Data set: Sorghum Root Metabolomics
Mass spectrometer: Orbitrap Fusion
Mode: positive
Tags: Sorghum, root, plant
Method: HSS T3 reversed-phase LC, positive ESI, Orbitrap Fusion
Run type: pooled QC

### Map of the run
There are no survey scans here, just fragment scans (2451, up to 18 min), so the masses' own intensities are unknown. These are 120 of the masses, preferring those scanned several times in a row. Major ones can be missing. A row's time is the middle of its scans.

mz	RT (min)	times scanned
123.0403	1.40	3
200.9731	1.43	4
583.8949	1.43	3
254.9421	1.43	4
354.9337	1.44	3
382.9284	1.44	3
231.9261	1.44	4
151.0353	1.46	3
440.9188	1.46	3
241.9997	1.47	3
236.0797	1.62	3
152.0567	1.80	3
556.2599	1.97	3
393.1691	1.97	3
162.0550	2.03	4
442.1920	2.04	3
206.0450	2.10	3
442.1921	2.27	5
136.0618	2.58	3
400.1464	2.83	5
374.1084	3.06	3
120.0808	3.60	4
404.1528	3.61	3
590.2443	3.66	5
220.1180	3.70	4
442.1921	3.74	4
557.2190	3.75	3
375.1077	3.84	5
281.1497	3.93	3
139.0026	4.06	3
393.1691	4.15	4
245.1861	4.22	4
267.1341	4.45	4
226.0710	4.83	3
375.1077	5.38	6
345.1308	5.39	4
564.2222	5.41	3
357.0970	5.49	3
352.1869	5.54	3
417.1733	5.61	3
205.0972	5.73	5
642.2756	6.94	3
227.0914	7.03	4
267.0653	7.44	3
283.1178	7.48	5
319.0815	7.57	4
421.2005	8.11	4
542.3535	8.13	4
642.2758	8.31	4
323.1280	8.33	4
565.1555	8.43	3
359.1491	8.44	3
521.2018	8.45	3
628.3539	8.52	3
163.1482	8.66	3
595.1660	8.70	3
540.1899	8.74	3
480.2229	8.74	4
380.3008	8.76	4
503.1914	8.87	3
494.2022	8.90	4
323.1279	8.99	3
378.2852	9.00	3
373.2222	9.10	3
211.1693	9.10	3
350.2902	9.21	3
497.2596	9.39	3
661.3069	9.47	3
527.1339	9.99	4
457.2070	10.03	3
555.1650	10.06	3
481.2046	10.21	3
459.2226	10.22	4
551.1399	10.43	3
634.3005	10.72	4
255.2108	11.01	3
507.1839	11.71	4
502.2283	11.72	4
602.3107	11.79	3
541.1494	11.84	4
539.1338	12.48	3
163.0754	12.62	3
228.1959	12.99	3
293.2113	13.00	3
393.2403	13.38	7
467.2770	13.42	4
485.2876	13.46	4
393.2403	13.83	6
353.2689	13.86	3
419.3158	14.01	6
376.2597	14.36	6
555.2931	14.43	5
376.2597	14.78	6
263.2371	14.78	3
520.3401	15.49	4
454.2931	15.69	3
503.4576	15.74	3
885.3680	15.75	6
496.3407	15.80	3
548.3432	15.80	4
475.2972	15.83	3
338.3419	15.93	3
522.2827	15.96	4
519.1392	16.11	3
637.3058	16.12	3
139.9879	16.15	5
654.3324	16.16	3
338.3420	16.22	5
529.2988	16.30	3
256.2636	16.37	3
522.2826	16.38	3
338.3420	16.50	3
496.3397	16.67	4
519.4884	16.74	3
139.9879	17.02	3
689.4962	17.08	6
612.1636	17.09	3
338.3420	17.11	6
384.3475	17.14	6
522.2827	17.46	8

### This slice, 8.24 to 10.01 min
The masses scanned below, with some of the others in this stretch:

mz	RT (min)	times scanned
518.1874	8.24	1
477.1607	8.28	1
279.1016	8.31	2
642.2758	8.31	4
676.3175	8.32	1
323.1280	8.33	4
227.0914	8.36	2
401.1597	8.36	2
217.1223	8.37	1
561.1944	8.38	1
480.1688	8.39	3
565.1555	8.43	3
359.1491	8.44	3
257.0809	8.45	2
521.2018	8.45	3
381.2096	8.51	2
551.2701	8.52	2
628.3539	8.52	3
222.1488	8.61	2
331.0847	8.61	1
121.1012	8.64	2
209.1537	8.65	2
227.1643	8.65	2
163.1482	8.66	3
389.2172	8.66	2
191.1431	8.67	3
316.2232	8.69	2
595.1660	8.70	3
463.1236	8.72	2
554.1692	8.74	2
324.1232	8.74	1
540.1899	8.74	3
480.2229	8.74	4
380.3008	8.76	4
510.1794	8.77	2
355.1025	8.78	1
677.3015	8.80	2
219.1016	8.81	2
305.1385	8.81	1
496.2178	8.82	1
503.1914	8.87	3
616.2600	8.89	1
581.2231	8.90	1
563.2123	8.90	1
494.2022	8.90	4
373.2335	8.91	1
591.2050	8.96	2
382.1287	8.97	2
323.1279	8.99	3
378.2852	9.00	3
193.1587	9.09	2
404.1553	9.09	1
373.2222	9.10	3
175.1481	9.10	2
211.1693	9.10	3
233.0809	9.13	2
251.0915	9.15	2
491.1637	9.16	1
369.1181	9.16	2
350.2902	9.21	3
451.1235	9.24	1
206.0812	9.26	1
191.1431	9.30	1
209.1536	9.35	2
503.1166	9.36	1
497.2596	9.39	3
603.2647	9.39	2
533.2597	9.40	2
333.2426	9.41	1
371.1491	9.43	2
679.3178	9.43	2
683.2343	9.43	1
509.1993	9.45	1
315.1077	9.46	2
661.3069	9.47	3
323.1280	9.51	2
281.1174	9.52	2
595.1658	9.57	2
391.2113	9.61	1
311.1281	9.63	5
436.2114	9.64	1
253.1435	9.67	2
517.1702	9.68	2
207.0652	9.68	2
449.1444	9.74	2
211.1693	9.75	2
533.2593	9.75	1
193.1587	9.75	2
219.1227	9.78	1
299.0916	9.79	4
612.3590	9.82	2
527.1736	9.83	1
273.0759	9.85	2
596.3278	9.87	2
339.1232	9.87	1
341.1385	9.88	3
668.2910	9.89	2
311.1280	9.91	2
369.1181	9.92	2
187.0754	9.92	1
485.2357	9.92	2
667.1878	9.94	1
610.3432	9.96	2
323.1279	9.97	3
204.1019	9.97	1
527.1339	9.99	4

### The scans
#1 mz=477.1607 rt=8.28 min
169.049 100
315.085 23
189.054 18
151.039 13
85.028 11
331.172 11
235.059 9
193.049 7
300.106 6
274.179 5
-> C20H29O13+; most likely C20H28O13 as [M+H]+. No structure assigned.
Chance of each structure for C20H28O13 [M+H]+: CC(=O)c1c(O)cc(OC2OC(CO)C(O)C(O)C2OC2OC(C)C(O)C(O)C2O)cc1O (11%) | CC(=O)c1c(O)cc(OC2OC(COC3OC(C)C(O)C(O)C3O)C(O)C(O)C2O)cc1O (in silico) (9%) | not listed (80%)
Peak assignments: 85.028 = C4H5O2+ | 151.039 = C8H7O3+ | 169.049 = C8H9O4+ | 189.054 = C11H9O3+ | 193.049 = C10H9O4+ | 235.059 = C12H11O5+ | 315.085 = C17H15O6+

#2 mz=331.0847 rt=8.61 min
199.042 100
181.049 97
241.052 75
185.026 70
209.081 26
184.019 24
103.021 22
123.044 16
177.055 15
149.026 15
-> C14H19O7S+; most likely C14H18O7S as [M+H]+. No structure assigned.
Chance of each structure for C14H18O7S [M+H]+: COc1cc(C(=O)CCSCC(O)C(=O)O)cc(OC)c1O (in silico) (15%) | not listed (85%)
Peak assignments: 103.021 = C4H7OS+ | 123.044 = C7H7O2+ | 149.026 = C5H9O3S+ | 177.055 = C10H9O3+ | 181.049 = C9H9O4+ | 184.019 = C8H8O3S+• | 185.026 = C8H9O3S+ | 199.042 = C9H11O3S+ | 209.081 = C11H13O4+ | 241.052 = C11H13O4S+

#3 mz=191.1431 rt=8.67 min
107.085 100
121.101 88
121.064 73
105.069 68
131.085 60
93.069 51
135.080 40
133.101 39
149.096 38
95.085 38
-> Level 3: related to the [M+H-2H2O]+ ion of Dihydrojasmonic Acid, CCCCCC1C(=O)CCC1CC(=O)O, with +CH2 (+14.0157 Da). That gives C13H19O+. Most simply one more CH2 (methylated form or homolog), position undetermined. Treat the relationship as a lead only.
Peak assignments: 93.069 = C7H9+ | 95.085 = C7H11+ | 105.069 = C8H9+ | 107.085 = C8H11+ | 121.064 = C8H9O+ | 121.101 = C9H13+ | 131.085 = C10H11+ | 133.101 = C10H13+ | 135.080 = C9H11O+ | 149.096 = C10H13O+

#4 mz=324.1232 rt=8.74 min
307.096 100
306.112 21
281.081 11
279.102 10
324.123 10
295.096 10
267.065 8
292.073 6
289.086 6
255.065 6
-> Ion formula C19H18NO4+; adduct and structure open.
Peak assignments: 255.065 = C15H11O4+ | 267.065 = C16H11O4+ | 279.102 = C18H15O3+ | 281.081 = C17H13O4+ | 289.086 = C19H13O3+ | 295.096 = C18H15O4+ | 306.112 = C19H16NO3+ | 307.096 = C19H15O4+ | 324.123 = C19H18NO4+ precursor

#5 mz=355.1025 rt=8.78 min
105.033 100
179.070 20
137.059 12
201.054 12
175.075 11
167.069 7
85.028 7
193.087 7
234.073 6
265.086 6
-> Ion formula C16H19O9+; adduct and structure open.
Peak assignments: 85.028 = C4H5O2+ | 105.033 = C7H5O+ | 137.059 = C8H9O2+ | 167.069 = C9H11O3+ | 175.075 = C11H11O2+ | 179.070 = C10H11O3+ | 201.054 = C12H9O3+

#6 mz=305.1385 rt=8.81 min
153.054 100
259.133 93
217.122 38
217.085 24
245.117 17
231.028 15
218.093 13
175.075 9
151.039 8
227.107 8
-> Ion formula C17H21O5+; adduct and structure open.
Peak assignments: 151.039 = C8H7O3+ | 153.054 = C8H9O3+ | 175.075 = C11H11O2+ | 217.085 = C13H13O3+ | 217.122 = C14H17O2+ | 218.093 = C13H14O3+• | 227.107 = C15H15O2+ | 245.117 = C15H17O3+ | 259.133 = C16H19O3+

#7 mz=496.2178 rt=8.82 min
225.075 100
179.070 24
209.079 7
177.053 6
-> C24H34NO10+; most likely C24H30O10 as [M+NH4]+. No structure assigned.
Peak assignments: 177.053 = C10H9O3+ | 179.070 = C10H11O3+ | 209.079 = C11H13O4+ | 225.075 = C11H13O5+

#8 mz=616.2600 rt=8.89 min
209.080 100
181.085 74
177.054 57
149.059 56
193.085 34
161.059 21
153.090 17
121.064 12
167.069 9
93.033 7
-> [M+NH4]+ of C28H38O14; a weak lead is COc1cc(C=CCO)cc(OC)c1OC(CO)C(O)c1cc(OC)c(OC2OC(CO)C(O)C(O)C2O)c(OC)c1 or something close to it.
Chance of each structure for C28H38O14 [M+NH4]+: COc1cc(C=CCO)cc(OC)c1OC(CO)C(O)c1cc(OC)c(OC2OC(CO)C(O)C(O)C2O)c(OC)c1 (11%) | COc1cc(C(O)C(COC2OC(CO)C(O)C(O)C2O)Oc2c(OC)cc(C=CCO)cc2OC)cc(OC)c1O (9%) | COc1cc(C(O)C(CO)Oc2c(OC)cc(C=CCOC3OC(CO)C(O)C(O)C3O)cc2OC)cc(OC)c1O (4%) | COc1cc(C(O)C(COC2C(O)OC(CO)C(O)C2O)Oc2c(OC)cc(C=CCO)cc2OC)cc(OC)c1O (3%) | not listed (73%)
Peak assignments: 93.033 = C6H5O+ | 121.064 = C8H9O+ | 149.059 = C9H9O2+ | 153.090 = C9H13O2+ | 161.059 = C10H9O2+ | 167.069 = C9H11O3+ | 177.054 = C10H9O3+ | 181.085 = C10H13O3+ | 193.085 = C11H13O3+ | 209.080 = C11H13O4+

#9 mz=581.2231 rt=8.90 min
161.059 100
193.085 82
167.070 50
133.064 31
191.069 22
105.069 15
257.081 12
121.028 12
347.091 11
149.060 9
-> Comes out with scan 8, and the two masses fit one molecule, C28H38O14, as [M+NH4]+ there and [M+H-H2O]+ here. So this ion is probably C28H37O13+.
Peak assignments: 105.069 = C8H9+ | 121.028 = C7H5O2+ | 133.064 = C9H9O+ | 149.060 = C9H9O2+ | 161.059 = C10H9O2+ | 167.070 = C9H11O3+ | 191.069 = C11H11O3+ | 193.085 = C11H13O3+ | 257.081 = C15H13O4+

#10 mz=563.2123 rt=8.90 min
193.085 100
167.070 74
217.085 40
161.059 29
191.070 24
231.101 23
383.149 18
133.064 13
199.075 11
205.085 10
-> Ion formula C28H35O12+; adduct and structure open.
Peak assignments: 133.064 = C9H9O+ | 161.059 = C10H9O2+ | 167.070 = C9H11O3+ | 191.070 = C11H11O3+ | 193.085 = C11H13O3+ | 199.075 = C13H11O2+ | 205.085 = C12H13O3+ | 217.085 = C13H13O3+ | 231.101 = C14H15O3+

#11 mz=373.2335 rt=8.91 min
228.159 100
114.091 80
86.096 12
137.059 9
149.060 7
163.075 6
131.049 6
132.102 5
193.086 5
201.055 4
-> C18H33N2O6+; most likely C18H32N2O6 as [M+H]+. No structure assigned.
Peak assignments: 86.096 = C5H12N+ | 114.091 = C6H12NO+ | 131.049 = C9H7O+ | 132.102 = C6H14NO2+ | 137.059 = C8H9O2+ | 149.060 = C9H9O2+ | 163.075 = C10H11O2+ | 193.086 = C11H13O3+ | 228.159 = C12H22NO3+

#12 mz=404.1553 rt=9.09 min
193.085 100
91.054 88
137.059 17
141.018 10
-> C17H26NO10+; most likely C17H22O10 as [M+NH4]+. No structure assigned.
Chance of each structure for C17H22O10 [M+NH4]+: O=C(Cc1ccccc1)OCC(CO)OC1OC(C(=O)O)C(O)C(O)C1O (in silico) (7%) | O=C(Cc1ccccc1)OCC(O)COC1OC(C(=O)O)C(O)C(O)C1O (in silico) (4%) | not listed (89%)
Peak assignments: 91.054 = C7H7+ | 137.059 = C8H9O2+ | 141.018 = C6H5O4+ | 193.085 = C11H13O3+

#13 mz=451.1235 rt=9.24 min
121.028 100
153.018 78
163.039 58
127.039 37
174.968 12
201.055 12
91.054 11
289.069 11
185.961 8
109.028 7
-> C21H23O11+; most likely C21H22O11 as [M+H]+. No structure assigned. Likely class: Flavonoids.
Peak assignments: 91.054 = C7H7+ | 109.028 = C6H5O2+ | 121.028 = C7H5O2+ | 127.039 = C6H7O3+ | 153.018 = C7H5O4+ | 163.039 = C9H7O3+ | 201.055 = C12H9O3+ | 289.069 = C15H13O6+

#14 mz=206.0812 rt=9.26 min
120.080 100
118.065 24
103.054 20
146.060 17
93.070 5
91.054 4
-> Ion formula C11H12NO3+; adduct and structure open.
Chance of each structure for C11H11NO3 [M+H]+: 3-(2,3-dihydroindol-1-yl)-3-oxopropanoic acid, O=C(O)CC(=O)N1CCc2ccccc21 (12%) | O=C(O)CC(=O)NC=Cc1ccccc1 (in silico) (3%) | not listed (85%)
Peak assignments: 91.054 = C7H7+ | 93.070 = C7H9+ | 103.054 = C8H7+ | 118.065 = C8H8N+ | 120.080 = C8H10N+ | 146.060 = C9H8NO+

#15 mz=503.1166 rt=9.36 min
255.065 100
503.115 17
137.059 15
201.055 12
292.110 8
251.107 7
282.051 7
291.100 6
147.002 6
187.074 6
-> Ion formula probably C22H24NaO12+. Another ion of the same compound would help confirm this.
Peak assignments: 137.059 = C8H9O2+ | 187.074 = C12H11O2+ | 201.055 = C12H9O3+ | 255.065 = C15H11O4+ | 291.100 = C19H15O3+ | 503.115 = C22H24NaO12+ precursor

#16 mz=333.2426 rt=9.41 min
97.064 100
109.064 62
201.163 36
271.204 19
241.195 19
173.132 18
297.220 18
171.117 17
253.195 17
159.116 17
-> Level 3: related to the [M+H]+ ion of Testosterone propionate, CCC(=O)OC1CCC2C3CC=C4CC(=O)CCC4(C)C3CCC12C, with -C (-12.0000 Da). That gives C21H32O3 ([M+H]+). The link is tentative.
Peak assignments: 97.064 = C6H9O+ | 109.064 = C7H9O+ | 159.116 = C12H15+ | 171.117 = C13H15+ | 173.132 = C13H17+ | 201.163 = C15H21+ | 241.195 = C18H25+ | 253.195 = C19H25+ | 271.204 = C19H27O+

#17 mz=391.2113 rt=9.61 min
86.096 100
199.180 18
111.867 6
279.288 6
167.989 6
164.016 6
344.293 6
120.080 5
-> By mass alone: 120.080 C8H10N+, 86.096 C5H12N+. Commonly read as 86.096 (leucine or isoleucine immonium), though other structures fit. No confident formula. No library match.

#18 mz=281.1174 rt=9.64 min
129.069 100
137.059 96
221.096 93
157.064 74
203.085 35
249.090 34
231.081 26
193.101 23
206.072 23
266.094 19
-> Ion formula C18H17O3+; adduct and structure open.
Peak assignments: 129.069 = C10H9+ | 137.059 = C8H9O2+ | 157.064 = C11H9O+ | 193.101 = C15H13+ | 203.085 = C16H11+ | 206.072 = C15H10O+• | 221.096 = C16H13O+ | 249.090 = C17H13O2+ | 266.094 = C17H14O3+•

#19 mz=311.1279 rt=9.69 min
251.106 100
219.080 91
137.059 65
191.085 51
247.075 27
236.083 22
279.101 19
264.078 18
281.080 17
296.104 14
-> Ion formula C19H19O4+; adduct and structure open.
Peak assignments: 137.059 = C8H9O2+ | 191.085 = C15H11+ | 219.080 = C16H11O+ | 236.083 = C16H12O2+• | 247.075 = C17H11O2+ | 251.106 = C17H15O2+ | 264.078 = C17H12O3+• | 279.101 = C18H15O3+ | 281.080 = C17H13O4+ | 296.104 = C18H16O4+•

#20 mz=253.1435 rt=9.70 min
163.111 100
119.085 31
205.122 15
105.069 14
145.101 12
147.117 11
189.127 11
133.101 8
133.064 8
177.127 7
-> C14H21O4+; most likely C14H20O4 as [M+H]+. No structure assigned.
Peak assignments: 105.069 = C8H9+ | 119.085 = C9H11+ | 133.064 = C9H9O+ | 133.101 = C10H13+ | 145.101 = C11H13+ | 147.117 = C11H15+ | 163.111 = C11H15O+ | 177.127 = C12H17O+ | 189.127 = C13H17O+ | 205.122 = C13H17O2+

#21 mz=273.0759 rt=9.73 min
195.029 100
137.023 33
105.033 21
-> C15H13O5+; most likely C15H12O5 as [M+H]+. No structure assigned. Likely class: Benzene and substituted derivatives.
Chance of each structure for C15H12O5 [M+H]+: 2-(4-benzoyl-3-hydroxyphenoxy)acetic acid, O=C(O)COc1ccc(C(=O)c2ccccc2)c(O)c1 (in silico) (18%) | 1-(2-benzoyl-3,5-dihydroxyphenyl)-2-hydroxyethanone, O=C(CO)c1cc(O)cc(O)c1C(=O)c1ccccc1 (11%) | not listed (71%)
Peak assignments: 105.033 = C7H5O+ | 137.023 = C7H5O3+ | 195.029 = C9H7O5+

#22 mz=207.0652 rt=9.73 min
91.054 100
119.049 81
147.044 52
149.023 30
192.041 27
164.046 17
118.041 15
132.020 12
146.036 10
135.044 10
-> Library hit: Sinapic acid; C11H12O5; [M+H-H2O]+; COc1cc(C=CC(=O)O)cc(OC)c1O.
Peak assignments: 91.054 = C7H7+ benzyl/tropylium | 118.041 = C8H6O+• | 119.049 = C8H7O+ | 135.044 = C8H7O2+ | 146.036 = C9H6O2+• | 147.044 = C9H7O2+ coumaroyl acylium | 149.023 = C8H5O3+ | 164.046 = C9H8O3+• | 192.041 = C10H8O4+•

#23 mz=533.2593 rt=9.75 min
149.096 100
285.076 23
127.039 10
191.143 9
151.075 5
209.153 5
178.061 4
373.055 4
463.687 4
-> Ion formula C25H41O12+; adduct and structure open.
Peak assignments: 127.039 = C6H7O3+ | 149.096 = C10H13O+ | 151.075 = C9H11O2+ | 191.143 = C13H19O+ | 209.153 = C13H21O2+ | 285.076 = C16H13O5+

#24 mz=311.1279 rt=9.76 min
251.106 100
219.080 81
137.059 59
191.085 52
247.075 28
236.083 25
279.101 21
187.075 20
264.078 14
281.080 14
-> Ion formula C19H19O4+; adduct and structure open.
Peak assignments: 137.059 = C8H9O2+ | 187.075 = C12H11O2+ | 191.085 = C15H11+ | 219.080 = C16H11O+ | 236.083 = C16H12O2+• | 247.075 = C17H11O2+ | 251.106 = C17H15O2+ | 264.078 = C17H12O3+• | 279.101 = C18H15O3+ | 281.080 = C17H13O4+

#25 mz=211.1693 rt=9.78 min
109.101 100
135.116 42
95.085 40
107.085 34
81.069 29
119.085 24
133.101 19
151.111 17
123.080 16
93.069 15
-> Ion formula C13H23O2+; adduct and structure open.
Peak assignments: 81.069 = C6H9+ | 93.069 = C7H9+ | 95.085 = C7H11+ | 107.085 = C8H11+ | 109.101 = C8H13+ | 123.080 = C8H11O+ | 133.101 = C10H13+ | 135.116 = C10H15+ | 151.111 = C10H15O+

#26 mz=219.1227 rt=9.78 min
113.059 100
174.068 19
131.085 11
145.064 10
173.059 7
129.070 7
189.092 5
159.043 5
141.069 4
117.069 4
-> C10H19O5+; most likely C10H18O5 as [M+H]+. No structure assigned.
Chance of each structure for C10H18O5 [M+H]+: 2-[2-(2-hydroxyethoxy)ethoxy]ethyl 2-methylprop-2-enoate, C=C(C)C(=O)OCCOCCOCCO (9%) | O=C(OCCOCCOCCO)C1CC1 (in silico) (5%) | not listed (86%)
Peak assignments: 113.059 = C6H9O2+ | 117.069 = C9H9+ | 129.070 = C10H9+

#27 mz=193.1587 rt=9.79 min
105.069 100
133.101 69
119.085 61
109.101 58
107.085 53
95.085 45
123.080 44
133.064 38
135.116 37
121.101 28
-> Ion formula C13H21O+; adduct and structure open.
Peak assignments: 95.085 = C7H11+ | 105.069 = C8H9+ | 107.085 = C8H11+ | 109.101 = C8H13+ | 119.085 = C9H11+ | 121.101 = C9H13+ | 123.080 = C8H11O+ | 133.101 = C10H13+ | 135.116 = C10H15+

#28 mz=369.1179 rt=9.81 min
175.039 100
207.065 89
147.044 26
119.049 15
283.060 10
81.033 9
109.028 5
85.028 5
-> Ion formula C17H21O9+; adduct and structure open.
Peak assignments: 81.033 = C5H5O+ | 85.028 = C4H5O2+ | 109.028 = C6H5O2+ | 119.049 = C8H7O+ | 147.044 = C9H7O2+ | 175.039 = C10H7O3+ | 207.065 = C11H11O4+ | 283.060 = C16H11O5+

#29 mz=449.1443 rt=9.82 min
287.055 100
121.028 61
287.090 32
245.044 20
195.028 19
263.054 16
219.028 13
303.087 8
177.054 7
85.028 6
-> C22H25O10+; most likely C22H24O10 as [M+H]+. No structure assigned.
Peak assignments: 85.028 = C4H5O2+ | 121.028 = C7H5O2+ | 177.054 = C10H9O3+ | 195.028 = C9H7O5+ | 219.028 = C11H7O5+ | 245.044 = C13H9O5+ | 263.054 = C13H11O6+ | 287.055 = C15H11O6+ | 287.090 = C16H15O5+

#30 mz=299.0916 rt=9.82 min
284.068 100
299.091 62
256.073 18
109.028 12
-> C17H15O5+; most likely C17H14O5 as [M+H]+. No structure assigned. Likely class: Flavonoids.
Chance of each structure for C17H14O5 [M+H]+: Apigenin dimethyl ether, COc1ccc(-c2cc(=O)c3c(O)cc(OC)cc3o2)cc1 (12%) | not listed (88%)
Peak assignments: 109.028 = C6H5O2+ | 256.073 = C15H12O4+• | 284.068 = C16H12O5+• | 299.091 = C17H15O5+ precursor

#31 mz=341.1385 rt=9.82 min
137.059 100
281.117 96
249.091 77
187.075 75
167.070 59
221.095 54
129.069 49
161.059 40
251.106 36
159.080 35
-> Ion formula C20H21O5+; adduct and structure open.
Peak assignments: 129.069 = C10H9+ | 137.059 = C8H9O2+ | 159.080 = C11H11O+ | 161.059 = C10H9O2+ | 167.070 = C9H11O3+ | 187.075 = C12H11O2+ | 221.095 = C16H13O+ | 249.091 = C17H13O2+ | 251.106 = C17H15O2+ | 281.117 = C18H17O3+

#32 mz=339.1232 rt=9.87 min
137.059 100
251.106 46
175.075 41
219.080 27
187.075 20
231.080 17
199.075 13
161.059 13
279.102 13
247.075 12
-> Ion formula C20H19O5+; adduct and structure open.
Peak assignments: 137.059 = C8H9O2+ | 161.059 = C10H9O2+ | 175.075 = C11H11O2+ | 187.075 = C12H11O2+ | 199.075 = C13H11O2+ | 219.080 = C16H11O+ | 231.080 = C17H11O+ | 247.075 = C17H11O2+ | 251.106 = C17H15O2+

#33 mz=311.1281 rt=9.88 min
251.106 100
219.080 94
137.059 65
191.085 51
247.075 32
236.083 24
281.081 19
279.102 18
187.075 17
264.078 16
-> Ion formula C19H19O4+; adduct and structure open.
Peak assignments: 137.059 = C8H9O2+ | 187.075 = C12H11O2+ | 191.085 = C15H11+ | 219.080 = C16H11O+ | 236.083 = C16H12O2+• | 247.075 = C17H11O2+ | 251.106 = C17H15O2+ | 264.078 = C17H12O3+• | 279.102 = C18H15O3+

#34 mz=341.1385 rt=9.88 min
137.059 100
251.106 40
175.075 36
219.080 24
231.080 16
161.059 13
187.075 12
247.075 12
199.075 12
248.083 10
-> Ion formula C20H21O5+; adduct and structure open.
Peak assignments: 137.059 = C8H9O2+ | 161.059 = C10H9O2+ | 175.075 = C11H11O2+ | 187.075 = C12H11O2+ | 199.075 = C13H11O2+ | 219.080 = C16H11O+ | 231.080 = C17H11O+ | 247.075 = C17H11O2+ | 248.083 = C17H12O2+• | 251.106 = C17H15O2+

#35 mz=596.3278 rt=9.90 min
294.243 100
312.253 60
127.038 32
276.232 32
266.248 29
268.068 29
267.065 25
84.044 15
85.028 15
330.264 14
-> Ion formula C27H50NO13+; adduct and structure open.
Peak assignments: 84.044 = C4H6NO+ | 85.028 = C4H5O2+ | 127.038 = C6H7O3+ | 267.065 = C16H11O4+ | 294.243 = C18H32NO2+ | 312.253 = C18H34NO3+

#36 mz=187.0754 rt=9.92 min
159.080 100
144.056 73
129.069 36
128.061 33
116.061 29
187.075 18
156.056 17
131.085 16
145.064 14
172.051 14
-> Ion formula C12H11O2+; adduct and structure open.
Peak assignments: 116.061 = C9H8+• | 128.061 = C10H8+• | 129.069 = C10H9+ | 131.085 = C10H11+ | 144.056 = C10H8O+• | 145.064 = C10H9O+ | 156.056 = C11H8O+• | 159.080 = C11H11O+ | 172.051 = C11H8O2+• | 187.075 = C12H11O2+ precursor

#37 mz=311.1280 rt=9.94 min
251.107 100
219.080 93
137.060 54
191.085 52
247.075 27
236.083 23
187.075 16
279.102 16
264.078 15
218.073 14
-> Ion formula C19H19O4+; adduct and structure open.
Peak assignments: 137.060 = C8H9O2+ | 187.075 = C12H11O2+ | 191.085 = C15H11+ | 218.073 = C16H10O+• | 219.080 = C16H11O+ | 236.083 = C16H12O2+• | 247.075 = C17H11O2+ | 251.107 = C17H15O2+ | 279.102 = C18H15O3+

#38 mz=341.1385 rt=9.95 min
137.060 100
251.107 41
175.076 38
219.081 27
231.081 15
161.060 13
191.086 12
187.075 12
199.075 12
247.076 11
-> Ion formula C20H21O5+; adduct and structure open.
Chance of each structure for C20H22O6 [M+H-H2O]+: Dehydrodiconiferyl alcohol, COc1cc(C2Oc3c(OC)cc(C=CCO)cc3C2CO)ccc1O (10%) | COc1cc(C2Oc3cc(C=CCO)cc(OC)c3C2CO)ccc1O (3%) | not listed (87%)
Peak assignments: 137.060 = C8H9O2+ | 161.060 = C10H9O2+ | 175.076 = C11H11O2+ | 187.075 = C12H11O2+ | 191.086 = C15H11+ | 199.075 = C13H11O2+ | 219.081 = C16H11O+

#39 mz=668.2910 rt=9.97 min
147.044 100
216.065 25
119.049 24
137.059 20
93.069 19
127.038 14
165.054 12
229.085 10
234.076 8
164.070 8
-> Ion formula C32H46NO14+; adduct and structure open.
Peak assignments: 93.069 = C7H9+ | 119.049 = C8H7O+ | 127.038 = C6H7O3+ | 137.059 = C8H9O2+ | 147.044 = C9H7O2+ | 164.070 = C9H10NO2+ | 165.054 = C9H9O3+ | 216.065 = C12H10NO3+ | 229.085 = C14H13O3+ | 234.076 = C12H12NO4+

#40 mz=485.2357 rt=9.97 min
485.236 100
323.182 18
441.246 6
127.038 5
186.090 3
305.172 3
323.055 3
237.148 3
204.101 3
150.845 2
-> C22H38NaO10+; most likely C22H38O10 as [M+Na]+. No structure assigned.
Peak assignments: 127.038 = C6H7O3+ | 237.148 = C14H21O3+ | 305.172 = C16H26NaO4+ | 323.182 = C16H28NaO5+ | 485.236 = C22H38NaO10+ precursor

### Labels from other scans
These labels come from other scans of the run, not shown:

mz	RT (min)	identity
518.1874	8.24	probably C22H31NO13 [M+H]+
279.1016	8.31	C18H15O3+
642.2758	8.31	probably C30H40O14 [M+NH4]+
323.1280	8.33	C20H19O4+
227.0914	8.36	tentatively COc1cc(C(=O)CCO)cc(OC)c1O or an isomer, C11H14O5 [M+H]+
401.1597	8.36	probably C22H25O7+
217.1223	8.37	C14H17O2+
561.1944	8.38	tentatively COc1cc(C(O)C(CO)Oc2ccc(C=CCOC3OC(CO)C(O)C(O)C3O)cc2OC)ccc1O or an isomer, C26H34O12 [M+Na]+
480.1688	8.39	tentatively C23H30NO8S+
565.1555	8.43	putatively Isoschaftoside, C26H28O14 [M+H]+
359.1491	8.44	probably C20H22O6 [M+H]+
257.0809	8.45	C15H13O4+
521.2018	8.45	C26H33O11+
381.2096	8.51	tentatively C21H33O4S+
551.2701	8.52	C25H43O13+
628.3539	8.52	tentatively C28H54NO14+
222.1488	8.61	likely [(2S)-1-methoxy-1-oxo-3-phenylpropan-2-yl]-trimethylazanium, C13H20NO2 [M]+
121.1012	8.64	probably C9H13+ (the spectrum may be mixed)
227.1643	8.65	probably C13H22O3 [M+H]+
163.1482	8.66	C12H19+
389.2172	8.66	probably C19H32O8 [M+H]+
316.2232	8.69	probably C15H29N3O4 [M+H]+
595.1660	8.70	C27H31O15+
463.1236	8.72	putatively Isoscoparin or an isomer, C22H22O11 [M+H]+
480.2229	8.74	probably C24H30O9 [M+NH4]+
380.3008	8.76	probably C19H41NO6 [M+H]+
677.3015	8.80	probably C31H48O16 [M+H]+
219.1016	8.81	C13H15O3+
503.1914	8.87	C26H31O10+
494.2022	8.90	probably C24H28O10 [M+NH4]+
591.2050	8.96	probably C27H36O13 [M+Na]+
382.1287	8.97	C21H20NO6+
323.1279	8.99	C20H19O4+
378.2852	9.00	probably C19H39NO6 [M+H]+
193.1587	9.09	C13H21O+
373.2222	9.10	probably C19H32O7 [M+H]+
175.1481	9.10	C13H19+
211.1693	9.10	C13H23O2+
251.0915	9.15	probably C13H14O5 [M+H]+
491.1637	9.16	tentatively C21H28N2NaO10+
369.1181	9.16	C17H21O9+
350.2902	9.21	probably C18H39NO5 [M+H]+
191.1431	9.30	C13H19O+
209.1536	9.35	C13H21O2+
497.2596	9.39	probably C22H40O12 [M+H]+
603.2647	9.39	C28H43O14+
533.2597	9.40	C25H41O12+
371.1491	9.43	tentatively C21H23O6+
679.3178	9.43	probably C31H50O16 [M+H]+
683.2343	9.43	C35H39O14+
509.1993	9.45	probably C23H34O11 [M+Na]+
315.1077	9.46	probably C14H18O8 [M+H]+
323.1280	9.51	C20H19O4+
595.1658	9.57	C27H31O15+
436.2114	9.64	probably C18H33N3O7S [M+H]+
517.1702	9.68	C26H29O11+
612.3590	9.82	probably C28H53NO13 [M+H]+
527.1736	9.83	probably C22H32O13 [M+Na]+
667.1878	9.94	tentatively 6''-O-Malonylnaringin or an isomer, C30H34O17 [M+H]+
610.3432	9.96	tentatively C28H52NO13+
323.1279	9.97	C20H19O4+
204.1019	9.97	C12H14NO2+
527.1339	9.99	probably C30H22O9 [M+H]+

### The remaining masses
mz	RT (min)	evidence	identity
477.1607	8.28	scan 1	probably C20H28O13 [M+H]+
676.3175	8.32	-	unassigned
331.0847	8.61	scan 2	probably C14H18O7S [M+H]+
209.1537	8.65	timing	probably [M+H-H2O]+ of the molecule that gives 227.1643 (C13H22O3)
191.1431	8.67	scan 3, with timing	probably [M+H-2H2O]+ of the molecule that gives 227.1643 (C13H22O3)
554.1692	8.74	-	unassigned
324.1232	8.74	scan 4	C19H18NO4+
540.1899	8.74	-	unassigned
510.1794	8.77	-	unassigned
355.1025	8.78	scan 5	C16H19O9+
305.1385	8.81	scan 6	C17H21O5+
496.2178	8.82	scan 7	probably C24H30O10 [M+NH4]+
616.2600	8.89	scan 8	tentatively COc1cc(C=CCO)cc(OC)c1OC(CO)C(O)c1cc(OC)c(OC2OC(CO)C(O)C(O)C2O)c(OC)c1 or an isomer, C28H38O14 [M+NH4]+
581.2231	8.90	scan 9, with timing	probably [M+H-H2O]+ of the molecule that gives 616.2600 (C28H38O14)
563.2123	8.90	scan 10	C28H35O12+
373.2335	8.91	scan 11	probably C18H32N2O6 [M+H]+
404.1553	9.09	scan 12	probably C17H22O10 [M+NH4]+
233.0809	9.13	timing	probably [M+H-H2O]+ of the molecule that gives 251.0915 (C13H14O5)
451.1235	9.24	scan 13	probably C21H22O11 [M+H]+
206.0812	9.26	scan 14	C11H12NO3+
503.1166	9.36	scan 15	tentatively C22H24NaO12+
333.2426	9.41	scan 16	probably C21H32O3 [M+H]+
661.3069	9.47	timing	probably [M+H-H2O]+ of the molecule that gives 679.3178 (C31H50O16)
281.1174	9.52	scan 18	C18H17O3+
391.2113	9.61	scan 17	unassigned
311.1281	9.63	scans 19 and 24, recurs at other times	C19H19O4+ (perhaps background, or a peak's tail)
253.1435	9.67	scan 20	probably C14H20O4 [M+H]+
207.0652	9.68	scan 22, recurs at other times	putatively Sinapic acid, C11H12O5 [M+H-H2O]+ (perhaps background, or a peak's tail)
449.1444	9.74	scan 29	probably C22H24O10 [M+H]+
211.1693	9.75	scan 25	C13H23O2+
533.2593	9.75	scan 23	C25H41O12+
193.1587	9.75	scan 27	C13H21O+
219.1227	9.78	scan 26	probably C10H18O5 [M+H]+
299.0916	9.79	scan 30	probably C17H14O5 [M+H]+
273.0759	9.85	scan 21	probably C15H12O5 [M+H]+
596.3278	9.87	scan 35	C27H50NO13+
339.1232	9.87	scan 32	C20H19O5+
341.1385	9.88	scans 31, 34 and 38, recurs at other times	C20H21O5+ (perhaps background, or a peak's tail)
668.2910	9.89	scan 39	C32H46NO14+
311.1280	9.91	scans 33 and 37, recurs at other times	C19H19O4+ (perhaps background, or a peak's tail)
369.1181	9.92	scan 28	C17H21O9+
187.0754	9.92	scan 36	C12H11O2+
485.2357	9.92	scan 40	probably C22H38O10 [M+Na]+

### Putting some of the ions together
- At 8.65 min, 3 masses probably come from one molecule, C13H22O3: 227.1643 [M+H]+, 209.1537 [M+H-H2O]+ and 191.1431 [M+H-2H2O]+.
- At 8.89 min, 2 masses probably come from one molecule, tentatively COc1cc(C=CCO)cc(OC)c1OC(CO)C(O)c1cc(OC)c(OC2OC(CO)C(O)C(O)C2O)c(OC)c1 or an isomer (C28H38O14): 616.2600 [M+NH4]+ and 581.2231 [M+H-H2O]+.
- At 9.15 min, 2 masses probably come from one molecule, C13H14O5: 251.0915 [M+H]+ and 233.0809 [M+H-H2O]+.
- At 9.43 min, 2 masses probably come from one molecule, C31H50O16: 679.3178 [M+H]+ and 661.3069 [M+H-H2O]+.